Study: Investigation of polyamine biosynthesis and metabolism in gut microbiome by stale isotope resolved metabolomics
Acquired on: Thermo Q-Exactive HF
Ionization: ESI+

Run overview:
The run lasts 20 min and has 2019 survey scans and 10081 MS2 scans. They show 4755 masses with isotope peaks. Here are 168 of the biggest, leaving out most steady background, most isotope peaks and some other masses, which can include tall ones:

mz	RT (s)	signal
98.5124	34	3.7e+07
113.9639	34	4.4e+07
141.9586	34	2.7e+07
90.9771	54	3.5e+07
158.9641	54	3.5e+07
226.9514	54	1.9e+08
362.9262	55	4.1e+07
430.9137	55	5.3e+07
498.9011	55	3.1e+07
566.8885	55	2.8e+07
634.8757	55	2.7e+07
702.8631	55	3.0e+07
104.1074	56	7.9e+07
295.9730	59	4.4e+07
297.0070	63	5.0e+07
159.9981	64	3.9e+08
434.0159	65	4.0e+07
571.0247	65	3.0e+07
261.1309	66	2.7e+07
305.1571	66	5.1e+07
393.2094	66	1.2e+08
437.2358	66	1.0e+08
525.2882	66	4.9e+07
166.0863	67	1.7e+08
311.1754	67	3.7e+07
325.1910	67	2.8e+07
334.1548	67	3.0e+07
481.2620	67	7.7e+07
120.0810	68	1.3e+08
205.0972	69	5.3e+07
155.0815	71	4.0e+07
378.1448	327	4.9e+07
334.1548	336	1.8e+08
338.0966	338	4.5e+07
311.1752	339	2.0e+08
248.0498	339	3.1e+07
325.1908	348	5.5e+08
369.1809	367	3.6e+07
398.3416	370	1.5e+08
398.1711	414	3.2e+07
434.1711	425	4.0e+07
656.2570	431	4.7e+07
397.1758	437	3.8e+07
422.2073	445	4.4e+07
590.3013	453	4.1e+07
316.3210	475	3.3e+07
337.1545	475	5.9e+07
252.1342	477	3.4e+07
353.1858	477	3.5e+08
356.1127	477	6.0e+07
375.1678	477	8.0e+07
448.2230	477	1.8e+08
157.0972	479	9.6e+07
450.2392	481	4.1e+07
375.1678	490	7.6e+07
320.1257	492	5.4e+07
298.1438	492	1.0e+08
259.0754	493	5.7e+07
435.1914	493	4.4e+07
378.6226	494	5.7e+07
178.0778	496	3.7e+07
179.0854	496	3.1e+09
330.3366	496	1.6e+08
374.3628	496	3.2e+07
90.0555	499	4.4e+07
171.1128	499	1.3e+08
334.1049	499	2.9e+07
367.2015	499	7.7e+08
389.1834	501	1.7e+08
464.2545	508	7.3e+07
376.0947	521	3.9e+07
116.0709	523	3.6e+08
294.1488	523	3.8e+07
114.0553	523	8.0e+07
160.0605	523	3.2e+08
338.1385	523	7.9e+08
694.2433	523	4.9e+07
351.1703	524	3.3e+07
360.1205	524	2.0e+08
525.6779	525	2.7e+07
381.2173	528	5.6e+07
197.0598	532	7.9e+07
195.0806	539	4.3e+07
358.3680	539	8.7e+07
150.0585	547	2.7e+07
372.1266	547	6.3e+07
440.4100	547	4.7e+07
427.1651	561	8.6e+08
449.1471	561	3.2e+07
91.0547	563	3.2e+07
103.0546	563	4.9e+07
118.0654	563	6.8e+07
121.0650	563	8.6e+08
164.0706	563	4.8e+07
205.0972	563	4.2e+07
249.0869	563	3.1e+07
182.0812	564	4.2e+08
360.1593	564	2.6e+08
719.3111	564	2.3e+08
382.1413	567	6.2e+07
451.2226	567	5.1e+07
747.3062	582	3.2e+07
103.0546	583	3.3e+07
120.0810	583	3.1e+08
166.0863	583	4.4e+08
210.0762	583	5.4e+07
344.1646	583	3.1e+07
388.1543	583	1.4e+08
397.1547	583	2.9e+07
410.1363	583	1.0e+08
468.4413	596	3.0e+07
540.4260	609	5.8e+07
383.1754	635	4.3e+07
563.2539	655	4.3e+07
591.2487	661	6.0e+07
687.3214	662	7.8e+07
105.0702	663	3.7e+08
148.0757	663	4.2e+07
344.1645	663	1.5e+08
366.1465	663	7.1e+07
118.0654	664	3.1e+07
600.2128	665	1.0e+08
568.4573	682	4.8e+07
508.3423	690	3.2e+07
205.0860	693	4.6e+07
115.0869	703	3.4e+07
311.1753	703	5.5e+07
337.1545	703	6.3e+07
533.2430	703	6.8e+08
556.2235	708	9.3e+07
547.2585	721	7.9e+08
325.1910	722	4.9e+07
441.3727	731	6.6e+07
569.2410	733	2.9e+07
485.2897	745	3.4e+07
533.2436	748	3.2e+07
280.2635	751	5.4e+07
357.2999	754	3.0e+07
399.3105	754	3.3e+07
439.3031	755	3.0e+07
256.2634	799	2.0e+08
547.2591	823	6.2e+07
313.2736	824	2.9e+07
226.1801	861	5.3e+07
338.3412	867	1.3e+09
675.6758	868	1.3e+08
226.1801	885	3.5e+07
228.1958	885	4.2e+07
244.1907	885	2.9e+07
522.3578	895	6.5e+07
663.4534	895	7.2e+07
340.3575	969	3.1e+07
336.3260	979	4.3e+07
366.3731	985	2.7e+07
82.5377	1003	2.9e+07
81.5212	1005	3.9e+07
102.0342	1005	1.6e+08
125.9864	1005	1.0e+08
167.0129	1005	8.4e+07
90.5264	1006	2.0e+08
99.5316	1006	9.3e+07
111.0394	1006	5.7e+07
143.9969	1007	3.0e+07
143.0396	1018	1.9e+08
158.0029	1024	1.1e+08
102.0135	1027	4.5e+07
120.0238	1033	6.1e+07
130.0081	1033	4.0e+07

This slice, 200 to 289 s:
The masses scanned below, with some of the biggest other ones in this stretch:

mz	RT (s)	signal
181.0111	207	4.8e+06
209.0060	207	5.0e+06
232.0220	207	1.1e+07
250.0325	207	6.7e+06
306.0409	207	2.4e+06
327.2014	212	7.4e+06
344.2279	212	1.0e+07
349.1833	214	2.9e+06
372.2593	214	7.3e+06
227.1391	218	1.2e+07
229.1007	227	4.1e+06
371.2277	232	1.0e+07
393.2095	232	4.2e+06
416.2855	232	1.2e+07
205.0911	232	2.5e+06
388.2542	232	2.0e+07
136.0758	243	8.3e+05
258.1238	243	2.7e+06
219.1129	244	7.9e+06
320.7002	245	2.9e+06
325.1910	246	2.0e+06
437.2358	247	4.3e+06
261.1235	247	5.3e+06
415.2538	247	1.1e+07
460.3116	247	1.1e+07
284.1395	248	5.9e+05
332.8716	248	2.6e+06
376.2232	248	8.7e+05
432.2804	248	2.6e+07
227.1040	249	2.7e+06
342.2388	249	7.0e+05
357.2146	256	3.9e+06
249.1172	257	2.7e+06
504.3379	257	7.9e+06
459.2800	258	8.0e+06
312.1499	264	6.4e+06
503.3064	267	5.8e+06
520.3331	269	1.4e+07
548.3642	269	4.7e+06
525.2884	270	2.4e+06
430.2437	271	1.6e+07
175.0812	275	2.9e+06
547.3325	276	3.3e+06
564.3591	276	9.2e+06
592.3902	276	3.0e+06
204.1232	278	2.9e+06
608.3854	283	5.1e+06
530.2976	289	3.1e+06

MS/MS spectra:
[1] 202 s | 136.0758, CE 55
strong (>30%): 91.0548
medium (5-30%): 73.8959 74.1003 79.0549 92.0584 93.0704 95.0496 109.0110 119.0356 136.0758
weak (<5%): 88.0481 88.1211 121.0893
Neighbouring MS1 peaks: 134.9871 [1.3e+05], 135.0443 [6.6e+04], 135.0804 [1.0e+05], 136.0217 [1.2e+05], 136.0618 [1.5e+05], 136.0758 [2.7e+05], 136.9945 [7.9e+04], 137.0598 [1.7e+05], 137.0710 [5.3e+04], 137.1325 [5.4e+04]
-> Ion formula C8H10NO+; adduct and structure open.
Fragment ions: m/z 79.0549 C6H7+ (C2H3NO lost) | m/z 91.0548 C7H7+ (CH3NO lost) | m/z 93.0704 C7H9+ (HNCO lost) | m/z 95.0496 C6H7O+ (C2H3N lost) | m/z 136.0758 C8H10NO+ precursor

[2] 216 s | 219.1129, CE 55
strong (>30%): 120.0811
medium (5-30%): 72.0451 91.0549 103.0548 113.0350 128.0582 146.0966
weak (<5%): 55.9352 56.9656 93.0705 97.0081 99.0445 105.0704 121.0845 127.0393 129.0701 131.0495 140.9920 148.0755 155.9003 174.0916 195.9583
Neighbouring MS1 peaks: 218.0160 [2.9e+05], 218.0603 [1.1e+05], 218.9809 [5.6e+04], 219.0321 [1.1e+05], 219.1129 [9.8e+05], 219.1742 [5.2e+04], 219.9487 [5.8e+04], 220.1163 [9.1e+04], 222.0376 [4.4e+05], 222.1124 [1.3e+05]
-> C12H15N2O2+; most likely C12H14N2O2 as [M+H]+. No structure assigned. Likely class: Carboxylic acids and derivatives.
Fragment ions: m/z 72.0451 C3H6NO+ | m/z 91.0549 C7H7+ | m/z 103.0548 C8H7+ | m/z 113.0350 C4H5N2O2+ | m/z 120.0811 C8H10N+ (C4H5NO2 lost) | m/z 146.0966 C10H12N+ (C2H3NO2 lost)
Possible structures for C12H14N2O2 [M+H]+ (probability): 0.45 Cyclo(L-Phe-Ala), CC1NC(=O)C(Cc2ccccc2)NC1=O | 0.55 other

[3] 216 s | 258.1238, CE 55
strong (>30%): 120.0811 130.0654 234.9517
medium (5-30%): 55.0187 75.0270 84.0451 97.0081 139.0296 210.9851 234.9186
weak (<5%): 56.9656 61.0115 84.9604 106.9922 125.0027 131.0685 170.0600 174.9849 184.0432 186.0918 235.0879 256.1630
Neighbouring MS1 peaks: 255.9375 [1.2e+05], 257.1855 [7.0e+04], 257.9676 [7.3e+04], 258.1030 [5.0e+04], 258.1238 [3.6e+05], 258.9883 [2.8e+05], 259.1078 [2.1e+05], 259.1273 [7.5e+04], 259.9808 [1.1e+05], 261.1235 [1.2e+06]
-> C14H16N3O2+; most likely C14H15N3O2 as [M+H]+. No structure assigned.
Fragment ions: m/z 55.0187 C3H3O+ | m/z 84.0451 C4H6NO+ | m/z 120.0811 C8H10N+ | m/z 130.0654 C9H8N+
Possible structures for C14H15N3O2 [M+H]+ (probability): 0.27 N-(1H-indol-3-ylmethyl)-5-oxopyrrolidine-2-carboxamide, O=C1CCC(C(=O)NCc2c[nH]c3ccccc23)N1 | 0.73 other

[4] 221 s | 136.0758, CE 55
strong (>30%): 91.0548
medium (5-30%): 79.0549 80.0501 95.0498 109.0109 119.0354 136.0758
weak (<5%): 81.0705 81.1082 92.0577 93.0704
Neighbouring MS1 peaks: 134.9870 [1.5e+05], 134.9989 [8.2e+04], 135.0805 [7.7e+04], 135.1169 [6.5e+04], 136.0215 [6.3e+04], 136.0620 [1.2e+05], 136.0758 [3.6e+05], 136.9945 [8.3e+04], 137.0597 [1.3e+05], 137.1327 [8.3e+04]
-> Ion formula C8H10NO+; adduct and structure open.
Fragment ions: m/z 79.0549 C6H7+ (C2H3NO lost) | m/z 80.0501 C5H6N+ (C3H4O lost) | m/z 91.0548 C7H7+ (CH3NO lost) | m/z 93.0704 C7H9+ (HNCO lost) | m/z 95.0498 C6H7O+ (C2H3N lost) | m/z 136.0758 C8H10NO+ precursor

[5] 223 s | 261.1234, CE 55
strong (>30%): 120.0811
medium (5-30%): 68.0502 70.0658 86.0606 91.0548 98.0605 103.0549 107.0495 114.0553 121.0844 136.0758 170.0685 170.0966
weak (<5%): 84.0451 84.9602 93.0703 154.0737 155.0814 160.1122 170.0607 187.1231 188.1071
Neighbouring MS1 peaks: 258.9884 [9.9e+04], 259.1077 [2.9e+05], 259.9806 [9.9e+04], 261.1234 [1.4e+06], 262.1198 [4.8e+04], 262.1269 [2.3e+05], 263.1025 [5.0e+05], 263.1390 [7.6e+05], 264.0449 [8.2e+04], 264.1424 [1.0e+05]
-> C14H17N2O3+; most likely C14H16N2O3 as [M+H]+. No structure assigned. Likely class: Carboxylic acids and derivatives.
Fragment ions: m/z 68.0502 C4H6N+ | m/z 70.0658 C4H8N+ | m/z 86.0606 C4H8NO+ | m/z 91.0548 C7H7+ | m/z 98.0605 C5H8NO+ | m/z 103.0549 C8H7+ | m/z 107.0495 C7H7O+ | m/z 114.0553 C5H8NO2+ | m/z 120.0811 C8H10N+ | m/z 136.0758 C8H10NO+ | m/z 160.1122 C11H14N+ | m/z 170.0685 C7H10N2O3+• | m/z 170.0966 C12H12N+ (C2H5NO3 lost) | m/z 187.1231 C12H15N2+ (C2H2O3 lost)

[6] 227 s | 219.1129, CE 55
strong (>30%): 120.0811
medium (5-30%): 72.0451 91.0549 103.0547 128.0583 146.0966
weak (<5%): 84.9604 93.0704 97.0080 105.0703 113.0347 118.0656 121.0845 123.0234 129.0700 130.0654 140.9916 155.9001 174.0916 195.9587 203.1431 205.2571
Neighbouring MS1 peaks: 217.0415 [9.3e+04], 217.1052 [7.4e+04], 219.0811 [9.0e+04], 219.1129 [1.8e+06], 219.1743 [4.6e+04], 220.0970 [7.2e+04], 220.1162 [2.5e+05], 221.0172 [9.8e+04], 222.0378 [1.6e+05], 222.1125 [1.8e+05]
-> C12H15N2O2+; most likely C12H14N2O2 as [M+H]+. No structure assigned. Likely class: Carboxylic acids and derivatives.
Fragment ions: m/z 72.0451 C3H6NO+ | m/z 91.0549 C7H7+ | m/z 103.0547 C8H7+ | m/z 113.0347 C4H5N2O2+ | m/z 120.0811 C8H10N+ (C4H5NO2 lost) | m/z 146.0966 C10H12N+ (C2H3NO2 lost)
Possible structures for C12H14N2O2 [M+H]+ (probability): 0.45 Cyclo(L-Phe-Ala), CC1NC(=O)C(Cc2ccccc2)NC1=O | 0.55 other

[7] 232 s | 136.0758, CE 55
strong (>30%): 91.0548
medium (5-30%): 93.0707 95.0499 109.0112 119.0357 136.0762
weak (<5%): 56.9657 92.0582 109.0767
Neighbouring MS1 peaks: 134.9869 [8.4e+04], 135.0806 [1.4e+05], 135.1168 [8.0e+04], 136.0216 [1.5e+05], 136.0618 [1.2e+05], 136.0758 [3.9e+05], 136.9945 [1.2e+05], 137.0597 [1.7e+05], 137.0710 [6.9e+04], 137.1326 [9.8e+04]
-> Ion formula C8H10NO+; adduct and structure open.
Fragment ions: m/z 91.0548 C7H7+ (CH3NO lost) | m/z 93.0707 C7H9+ (HNCO lost) | m/z 95.0499 C6H7O+ (C2H3N lost) | m/z 136.0762 C8H10NO+ precursor

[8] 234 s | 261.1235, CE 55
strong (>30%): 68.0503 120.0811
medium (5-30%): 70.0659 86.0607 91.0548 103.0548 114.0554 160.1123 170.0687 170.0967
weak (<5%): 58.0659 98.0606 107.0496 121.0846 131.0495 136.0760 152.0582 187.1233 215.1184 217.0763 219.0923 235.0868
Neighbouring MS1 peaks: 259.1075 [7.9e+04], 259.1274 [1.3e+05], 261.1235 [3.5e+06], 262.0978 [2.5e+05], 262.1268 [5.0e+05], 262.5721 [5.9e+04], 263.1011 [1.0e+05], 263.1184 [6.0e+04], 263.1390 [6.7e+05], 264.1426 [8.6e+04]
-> Putatively cyclo(Phe-4-Hyp) (C14H16N2O3, [M+H]+): O=C1NC(Cc2ccccc2)C(=O)N2CC(O)CC12. Class: Organic acids and derivatives / Carboxylic acids and derivatives.
Fragment ions: m/z 58.0659 C3H8N+ | m/z 68.0503 C4H6N+ | m/z 70.0659 C4H8N+ pyrrolinium (proline/pyrrolidine immonium) | m/z 86.0607 C4H8NO+ | m/z 91.0548 C7H7+ benzyl/tropylium | m/z 103.0548 C8H7+ | m/z 114.0554 C5H8NO2+ | m/z 120.0811 C8H10N+ phenylalanine immonium | m/z 131.0495 C9H7O+ | m/z 160.1123 C11H14N+ | m/z 187.1233 C12H15N2+ (C2H2O3 lost) | m/z 215.1184 C13H15N2O+ (CH2O2 lost)

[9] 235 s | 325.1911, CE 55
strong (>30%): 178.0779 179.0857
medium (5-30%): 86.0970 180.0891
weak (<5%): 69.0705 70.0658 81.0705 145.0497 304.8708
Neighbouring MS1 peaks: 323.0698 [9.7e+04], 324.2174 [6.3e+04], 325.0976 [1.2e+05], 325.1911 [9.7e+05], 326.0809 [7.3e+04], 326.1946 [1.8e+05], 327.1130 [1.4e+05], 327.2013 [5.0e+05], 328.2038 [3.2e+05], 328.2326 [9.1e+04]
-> Ion formula C20H25N2O2+; adduct and structure open. Likely class: Fluorenes.
Fragment ions: m/z 86.0970 C5H12N+ | m/z 178.0779 C14H10+• | m/z 179.0857 C14H11+

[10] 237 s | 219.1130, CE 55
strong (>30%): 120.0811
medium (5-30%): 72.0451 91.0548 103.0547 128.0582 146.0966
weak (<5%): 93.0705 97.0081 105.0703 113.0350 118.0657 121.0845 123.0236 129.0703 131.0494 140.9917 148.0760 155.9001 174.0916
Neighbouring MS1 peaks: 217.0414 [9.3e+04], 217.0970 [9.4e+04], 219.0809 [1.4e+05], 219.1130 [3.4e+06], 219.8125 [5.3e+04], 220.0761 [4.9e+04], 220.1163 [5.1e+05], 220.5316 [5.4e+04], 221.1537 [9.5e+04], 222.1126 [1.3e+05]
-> C12H15N2O2+; most likely C12H14N2O2 as [M+H]+. No structure assigned. Likely class: Carboxylic acids and derivatives.
Fragment ions: m/z 72.0451 C3H6NO+ | m/z 91.0548 C7H7+ | m/z 103.0547 C8H7+ | m/z 113.0350 C4H5N2O2+ | m/z 120.0811 C8H10N+ (C4H5NO2 lost) | m/z 146.0966 C10H12N+ (C2H3NO2 lost)
Possible structures for C12H14N2O2 [M+H]+ (probability): 0.45 Cyclo(L-Phe-Ala), CC1NC(=O)C(Cc2ccccc2)NC1=O | 0.55 other

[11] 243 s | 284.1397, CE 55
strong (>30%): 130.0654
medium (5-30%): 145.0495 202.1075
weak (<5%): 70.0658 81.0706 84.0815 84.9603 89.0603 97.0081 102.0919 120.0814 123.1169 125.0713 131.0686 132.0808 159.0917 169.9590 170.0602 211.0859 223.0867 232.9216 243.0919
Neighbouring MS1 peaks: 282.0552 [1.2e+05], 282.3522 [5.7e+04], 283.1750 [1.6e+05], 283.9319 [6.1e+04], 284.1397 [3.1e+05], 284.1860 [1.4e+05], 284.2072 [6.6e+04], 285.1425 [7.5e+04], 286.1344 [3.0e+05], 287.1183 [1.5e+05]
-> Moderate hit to cyclo(L-Trp-L-Pro), c1[nH]c2ccccc2c1CC1NC(=O)C2CCCN2C1=O; C16H17N3O2 as [M+H]+. The formula is firmer than the structure. Class: Organic acids and derivatives > Carboxylic acids and derivatives.
Fragment ions: m/z 125.0713 C6H9N2O+ | m/z 130.0654 C9H8N+ | m/z 132.0808 C9H10N+ | m/z 159.0917 C10H11N2+ | m/z 170.0602 C11H8NO+

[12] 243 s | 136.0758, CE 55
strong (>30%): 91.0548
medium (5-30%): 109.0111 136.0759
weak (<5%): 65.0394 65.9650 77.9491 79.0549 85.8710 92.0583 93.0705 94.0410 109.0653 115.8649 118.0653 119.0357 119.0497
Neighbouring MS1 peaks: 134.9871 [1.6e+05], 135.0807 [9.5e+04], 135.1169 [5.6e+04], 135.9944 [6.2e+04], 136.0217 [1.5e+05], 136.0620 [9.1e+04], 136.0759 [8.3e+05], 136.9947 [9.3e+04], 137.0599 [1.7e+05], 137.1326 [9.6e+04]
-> Ion formula C8H10NO+; adduct and structure open. Likely class: Phenols.
Fragment ions: m/z 91.0548 C7H7+ (CH3NO lost) | m/z 136.0759 C8H10NO+ precursor

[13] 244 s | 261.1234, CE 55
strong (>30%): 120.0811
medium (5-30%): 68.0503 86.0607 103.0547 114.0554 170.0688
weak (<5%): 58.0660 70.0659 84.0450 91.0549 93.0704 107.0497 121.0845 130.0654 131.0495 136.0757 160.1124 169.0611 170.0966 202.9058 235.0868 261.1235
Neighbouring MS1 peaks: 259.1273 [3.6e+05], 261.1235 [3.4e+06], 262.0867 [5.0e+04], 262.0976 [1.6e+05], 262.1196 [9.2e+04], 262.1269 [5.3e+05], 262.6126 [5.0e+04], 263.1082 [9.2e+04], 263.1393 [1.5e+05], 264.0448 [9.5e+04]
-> C14H16N2O3, [M+H]+: cyclo(Phe-4-Hyp) or an isomer (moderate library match). O=C1NC(Cc2ccccc2)C(=O)N2CC(O)CC12 The isomer cyclo(-L-Phe-D-6-Hyp) (O=C1C(Cc2ccccc2)NC(=O)C2(O)CCCN12) fits about as well. Class: Organic acids and derivatives > Carboxylic acids and derivatives.
Fragment ions: m/z 58.0660 C3H8N+ | m/z 68.0503 C4H6N+ | m/z 70.0659 C4H8N+ | m/z 86.0607 C4H8NO+ | m/z 91.0549 C7H7+ | m/z 93.0704 C7H9+ | m/z 103.0547 C8H7+ | m/z 114.0554 C5H8NO2+ | m/z 120.0811 C8H10N+ | m/z 130.0654 C9H8N+ | m/z 131.0495 C9H7O+ | m/z 160.1124 C11H14N+ | m/z 261.1235 C14H17N2O3+ precursor

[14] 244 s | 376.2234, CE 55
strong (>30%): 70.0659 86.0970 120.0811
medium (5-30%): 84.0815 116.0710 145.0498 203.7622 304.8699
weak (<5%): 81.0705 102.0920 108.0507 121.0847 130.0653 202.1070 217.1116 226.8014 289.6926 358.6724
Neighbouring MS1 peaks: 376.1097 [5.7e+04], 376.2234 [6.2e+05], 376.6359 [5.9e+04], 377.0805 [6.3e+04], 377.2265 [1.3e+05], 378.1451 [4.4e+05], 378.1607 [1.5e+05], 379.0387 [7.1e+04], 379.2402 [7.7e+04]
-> C20H30N3O4+; most likely C20H29N3O4 as [M+H]+. No structure assigned.
Fragment ions: m/z 70.0659 C4H8N+ | m/z 81.0705 C6H9+ | m/z 84.0815 C5H10N+ | m/z 86.0970 C5H12N+ | m/z 116.0710 C5H10NO2+ | m/z 120.0811 C8H10N+ | m/z 130.0653 C9H8N+ | m/z 145.0498 C6H9O4+

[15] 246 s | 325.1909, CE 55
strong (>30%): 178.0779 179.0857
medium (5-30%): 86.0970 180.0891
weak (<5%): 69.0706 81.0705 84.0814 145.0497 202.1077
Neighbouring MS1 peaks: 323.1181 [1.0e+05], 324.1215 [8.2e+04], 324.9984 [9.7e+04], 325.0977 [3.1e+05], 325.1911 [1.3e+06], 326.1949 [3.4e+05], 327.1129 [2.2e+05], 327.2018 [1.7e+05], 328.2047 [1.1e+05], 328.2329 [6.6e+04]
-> Ion formula C20H25N2O2+; adduct and structure open. Likely class: Fluorenes.
Fragment ions: m/z 86.0970 C5H12N+ | m/z 178.0779 C14H10+• | m/z 179.0857 C14H11+

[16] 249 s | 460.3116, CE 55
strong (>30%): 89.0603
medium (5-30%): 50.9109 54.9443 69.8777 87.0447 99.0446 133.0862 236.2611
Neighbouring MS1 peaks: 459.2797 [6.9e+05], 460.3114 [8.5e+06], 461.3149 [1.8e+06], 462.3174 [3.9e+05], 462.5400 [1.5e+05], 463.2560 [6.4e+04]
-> C20H46NO10+; most likely C20H42O10 as [M+NH4]+. No structure assigned. Likely class: Organooxygen compounds.
Fragment ions: m/z 87.0447 C4H7O2+ | m/z 89.0603 C4H9O2+ | m/z 99.0446 C5H7O2+ | m/z 133.0862 C6H13O3+
Possible structures for C20H42O10 [M+NH4]+ (probability): 0.48 OCCOCCOCCOCCOCCCCOCCOCCOCCOCCO | 0.08 PEG-10EO, CCOCCOCCOCCOCCOCCOCCOCCOCCOCCO | 0.44 other

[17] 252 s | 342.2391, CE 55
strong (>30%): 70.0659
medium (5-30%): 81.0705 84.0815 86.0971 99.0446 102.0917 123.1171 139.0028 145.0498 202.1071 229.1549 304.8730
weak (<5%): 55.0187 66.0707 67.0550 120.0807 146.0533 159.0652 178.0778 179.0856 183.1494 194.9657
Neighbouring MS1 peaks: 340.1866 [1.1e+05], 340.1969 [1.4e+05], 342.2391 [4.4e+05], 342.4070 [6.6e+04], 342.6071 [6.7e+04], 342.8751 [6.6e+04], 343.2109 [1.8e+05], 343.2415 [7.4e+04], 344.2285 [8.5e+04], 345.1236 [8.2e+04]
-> C17H32N3O4+; most likely C17H31N3O4 as [M+H]+. No structure assigned.
Fragment ions: m/z 70.0659 C4H8N+ | m/z 81.0705 C6H9+ | m/z 84.0815 C5H10N+ | m/z 86.0971 C5H12N+ | m/z 99.0446 C5H7O2+ | m/z 102.0917 C5H12NO+ | m/z 123.1171 C9H15+ | m/z 145.0498 C6H9O4+ | m/z 179.0856 C14H11+ | m/z 202.1071 C9H16NO4+ | m/z 229.1549 C11H21N2O3+

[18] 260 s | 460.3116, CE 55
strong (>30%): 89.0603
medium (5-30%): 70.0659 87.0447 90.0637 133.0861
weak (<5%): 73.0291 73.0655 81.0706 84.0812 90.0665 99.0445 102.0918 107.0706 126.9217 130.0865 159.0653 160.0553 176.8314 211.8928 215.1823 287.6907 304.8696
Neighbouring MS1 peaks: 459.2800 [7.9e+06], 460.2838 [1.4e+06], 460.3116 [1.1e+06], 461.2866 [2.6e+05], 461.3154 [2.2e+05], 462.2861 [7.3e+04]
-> C20H46NO10+; most likely C20H42O10 as [M+NH4]+. No structure assigned. Likely class: Organooxygen compounds. A better scan would help confirm this. The spectrum may be mixed.
Fragment ions: m/z 87.0447 C4H7O2+ | m/z 89.0603 C4H9O2+ | m/z 133.0861 C6H13O3+
Possible structures for C20H42O10 [M+NH4]+ (probability): 0.43 OCCOCCOCCOCCOCCCCOCCOCCOCCOCCO | 0.07 PEG-10EO, CCOCCOCCOCCOCCOCCOCCOCCOCCOCCO | 0.50 other

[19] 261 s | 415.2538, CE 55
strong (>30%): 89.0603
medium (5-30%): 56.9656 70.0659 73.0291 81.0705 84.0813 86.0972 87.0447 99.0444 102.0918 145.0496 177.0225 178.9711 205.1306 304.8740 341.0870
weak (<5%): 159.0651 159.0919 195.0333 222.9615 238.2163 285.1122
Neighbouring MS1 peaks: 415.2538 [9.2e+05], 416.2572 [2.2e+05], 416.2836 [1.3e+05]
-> Tentatively Nonaethylene glycol, OCCOCCOCCOCCOCCOCCOCCOCCOCCO or a related isomer (C18H38O10, [M+H]+).
Fragment ions: m/z 73.0291 C3H5O2+ | m/z 81.0705 C6H9+ | m/z 87.0447 C4H7O2+ | m/z 89.0603 C4H9O2+ | m/z 99.0444 C5H7O2+ | m/z 145.0496 C6H9O4+ | m/z 159.0651 C7H11O4+
Possible structures for C18H38O10 [M+H]+ (probability): 0.45 Nonaethylene glycol, OCCOCCOCCOCCOCCOCCOCCOCCOCCO | 0.55 other

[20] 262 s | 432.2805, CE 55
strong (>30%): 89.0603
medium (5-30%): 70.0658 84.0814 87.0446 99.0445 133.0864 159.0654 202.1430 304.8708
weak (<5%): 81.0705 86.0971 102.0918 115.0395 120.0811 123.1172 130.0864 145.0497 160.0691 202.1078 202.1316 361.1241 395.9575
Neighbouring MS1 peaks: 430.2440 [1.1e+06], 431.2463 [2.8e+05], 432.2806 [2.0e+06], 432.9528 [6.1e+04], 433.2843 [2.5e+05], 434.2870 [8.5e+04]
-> Appears at about the same time as scan 19, and the two masses fit one molecule, C18H38O10, as [M+H]+ there and [M+NH4]+ here. [M+NH4]+ of C18H38O10, probably Nonaethylene glycol, OCCOCCOCCOCCOCCOCCOCCOCCOCCO. Likely class: Organooxygen compounds. A better scan would help confirm this.
Fragment ions: m/z 81.0705 C6H9+ | m/z 87.0446 C4H7O2+ | m/z 89.0603 C4H9O2+ from *CCOCCO | m/z 99.0445 C5H7O2+ | m/z 115.0395 C5H7O3+ | m/z 133.0864 C6H13O3+ from *CCOCCOCCO | m/z 159.0654 C7H11O4+
Possible structures for C18H38O10 [M+NH4]+ (probability): 0.71 Nonaethylene glycol, OCCOCCOCCOCCOCCOCCOCCOCCOCCO | 0.29 other

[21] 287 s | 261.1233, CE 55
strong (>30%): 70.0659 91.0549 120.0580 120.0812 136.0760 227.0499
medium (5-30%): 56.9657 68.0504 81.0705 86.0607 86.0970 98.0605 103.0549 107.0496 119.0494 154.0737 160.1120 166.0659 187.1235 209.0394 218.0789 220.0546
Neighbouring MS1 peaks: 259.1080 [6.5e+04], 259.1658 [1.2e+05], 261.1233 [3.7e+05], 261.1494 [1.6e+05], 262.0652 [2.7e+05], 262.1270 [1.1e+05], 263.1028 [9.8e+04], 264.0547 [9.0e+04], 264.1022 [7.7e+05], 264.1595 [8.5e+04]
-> Tentatively cyclo(tyrosyl-prolyl), O=C1NC(Cc2ccc(O)cc2)C(=O)N2CCCC12 or a related isomer (C14H16N2O3, [M+H]+). Likely class: Carboxylic acids and derivatives.
Fragment ions: m/z 68.0504 C4H6N+ | m/z 70.0659 C4H8N+ | m/z 81.0705 C6H9+ | m/z 86.0607 C4H8NO+ | m/z 86.0970 C5H12N+ | m/z 91.0549 C7H7+ | m/z 98.0605 C5H8NO+ | m/z 103.0549 C8H7+ | m/z 107.0496 C7H7O+ | m/z 119.0494 C8H7O+ | m/z 120.0580 C8H8O+• | m/z 120.0812 C8H10N+ | m/z 136.0760 C8H10NO+ | m/z 154.0737 C7H10N2O2+• | m/z 160.1120 C11H14N+ | m/z 166.0659 C12H8N+ | m/z 187.1235 C12H15N2+ (C2H2O3 lost)

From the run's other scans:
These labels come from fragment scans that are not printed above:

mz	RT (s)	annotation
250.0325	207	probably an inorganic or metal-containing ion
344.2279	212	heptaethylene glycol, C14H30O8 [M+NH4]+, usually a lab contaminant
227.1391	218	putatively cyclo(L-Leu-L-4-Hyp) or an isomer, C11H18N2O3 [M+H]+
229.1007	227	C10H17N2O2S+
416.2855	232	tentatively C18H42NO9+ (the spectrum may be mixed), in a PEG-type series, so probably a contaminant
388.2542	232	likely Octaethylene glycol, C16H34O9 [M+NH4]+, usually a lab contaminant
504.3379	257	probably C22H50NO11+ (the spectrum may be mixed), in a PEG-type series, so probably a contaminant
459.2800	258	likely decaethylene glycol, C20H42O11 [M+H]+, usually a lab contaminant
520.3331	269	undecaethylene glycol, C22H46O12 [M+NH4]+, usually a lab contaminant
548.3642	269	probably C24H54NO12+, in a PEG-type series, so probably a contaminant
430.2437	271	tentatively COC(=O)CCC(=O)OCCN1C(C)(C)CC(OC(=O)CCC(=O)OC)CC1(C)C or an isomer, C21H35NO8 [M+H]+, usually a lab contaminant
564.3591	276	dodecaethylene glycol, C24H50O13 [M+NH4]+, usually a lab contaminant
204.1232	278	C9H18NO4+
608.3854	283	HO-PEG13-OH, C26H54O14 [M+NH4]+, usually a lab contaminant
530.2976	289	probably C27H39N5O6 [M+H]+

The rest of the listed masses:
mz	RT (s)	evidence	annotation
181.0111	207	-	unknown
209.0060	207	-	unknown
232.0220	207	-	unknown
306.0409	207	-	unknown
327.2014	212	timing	probably [M+H]+ of the molecule that gives 344.2279 (heptaethylene glycol), usually a lab contaminant
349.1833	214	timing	probably [M+Na]+ of the molecule that gives 344.2279 (heptaethylene glycol), usually a lab contaminant
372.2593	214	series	likely an ethoxylated polymer, in a series 44.026 Da apart in neutral mass
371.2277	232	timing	probably [M+H]+ of the molecule that gives 388.2542 (likely Octaethylene glycol), usually a lab contaminant
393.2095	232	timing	probably [M+Na]+ of the molecule that gives 388.2542 (likely Octaethylene glycol), usually a lab contaminant
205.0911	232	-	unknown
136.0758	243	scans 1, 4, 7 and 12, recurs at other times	C8H10NO+ (perhaps background, or a peak's tail)
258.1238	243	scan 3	probably C14H15N3O2 [M+H]+
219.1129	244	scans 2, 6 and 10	probably C12H14N2O2 [M+H]+
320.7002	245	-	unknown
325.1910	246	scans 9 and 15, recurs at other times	C20H25N2O2+ (perhaps background, or a peak's tail)
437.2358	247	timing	probably [M+Na]+ of the molecule that gives 432.2804 (likely Nonaethylene glycol), usually a lab contaminant
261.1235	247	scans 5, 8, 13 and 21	putatively cyclo(Phe-4-Hyp), C14H16N2O3 [M+H]+
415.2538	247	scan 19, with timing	probably [M+H]+ of the molecule that gives 432.2804 (likely Nonaethylene glycol), usually a lab contaminant
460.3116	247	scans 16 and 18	probably C20H42O10 [M+NH4]+, in a PEG-type series, so probably a contaminant
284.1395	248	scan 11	tentatively cyclo(L-Trp-L-Pro) or an isomer, C16H17N3O2 [M+H]+
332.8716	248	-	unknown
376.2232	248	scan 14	probably C20H29N3O4 [M+H]+
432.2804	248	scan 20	likely Nonaethylene glycol, C18H38O10 [M+NH4]+, usually a lab contaminant
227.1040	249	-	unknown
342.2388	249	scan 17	probably C17H31N3O4 [M+H]+
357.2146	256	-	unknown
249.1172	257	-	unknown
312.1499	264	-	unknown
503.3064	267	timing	probably [M+H]+ of the molecule that gives 520.3331 (undecaethylene glycol), usually a lab contaminant
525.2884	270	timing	probably [M+Na]+ of the molecule that gives 520.3331 (undecaethylene glycol), usually a lab contaminant
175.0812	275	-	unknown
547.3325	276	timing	probably [M+H]+ of the molecule that gives 564.3591 (dodecaethylene glycol), usually a lab contaminant
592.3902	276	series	likely an ethoxylated polymer, in a series 44.026 Da apart in neutral mass

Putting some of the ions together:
- At 212 s, 3 masses probably come from one molecule, heptaethylene glycol (C14H30O8), usually a lab contaminant: 344.2279 [M+NH4]+, 327.2014 [M+H]+ and 349.1833 [M+Na]+.
- At 232 s, 3 masses probably come from one molecule, likely Octaethylene glycol (C16H34O9), usually a lab contaminant: 388.2542 [M+NH4]+, 371.2277 [M+H]+ and 393.2095 [M+Na]+.
- At 248 s, 3 masses probably come from one molecule, likely Nonaethylene glycol (C18H38O10), usually a lab contaminant: 432.2804 [M+NH4]+, 415.2538 [M+H]+ and 437.2358 [M+Na]+.
- At 269 s, 3 masses probably come from one molecule, undecaethylene glycol (C22H46O12), usually a lab contaminant: 520.3331 [M+NH4]+, 503.3064 [M+H]+ and 525.2884 [M+Na]+.
- At 276 s, 2 masses probably come from one molecule, dodecaethylene glycol (C24H50O13), usually a lab contaminant: 564.3591 [M+NH4]+ and 547.3325 [M+H]+.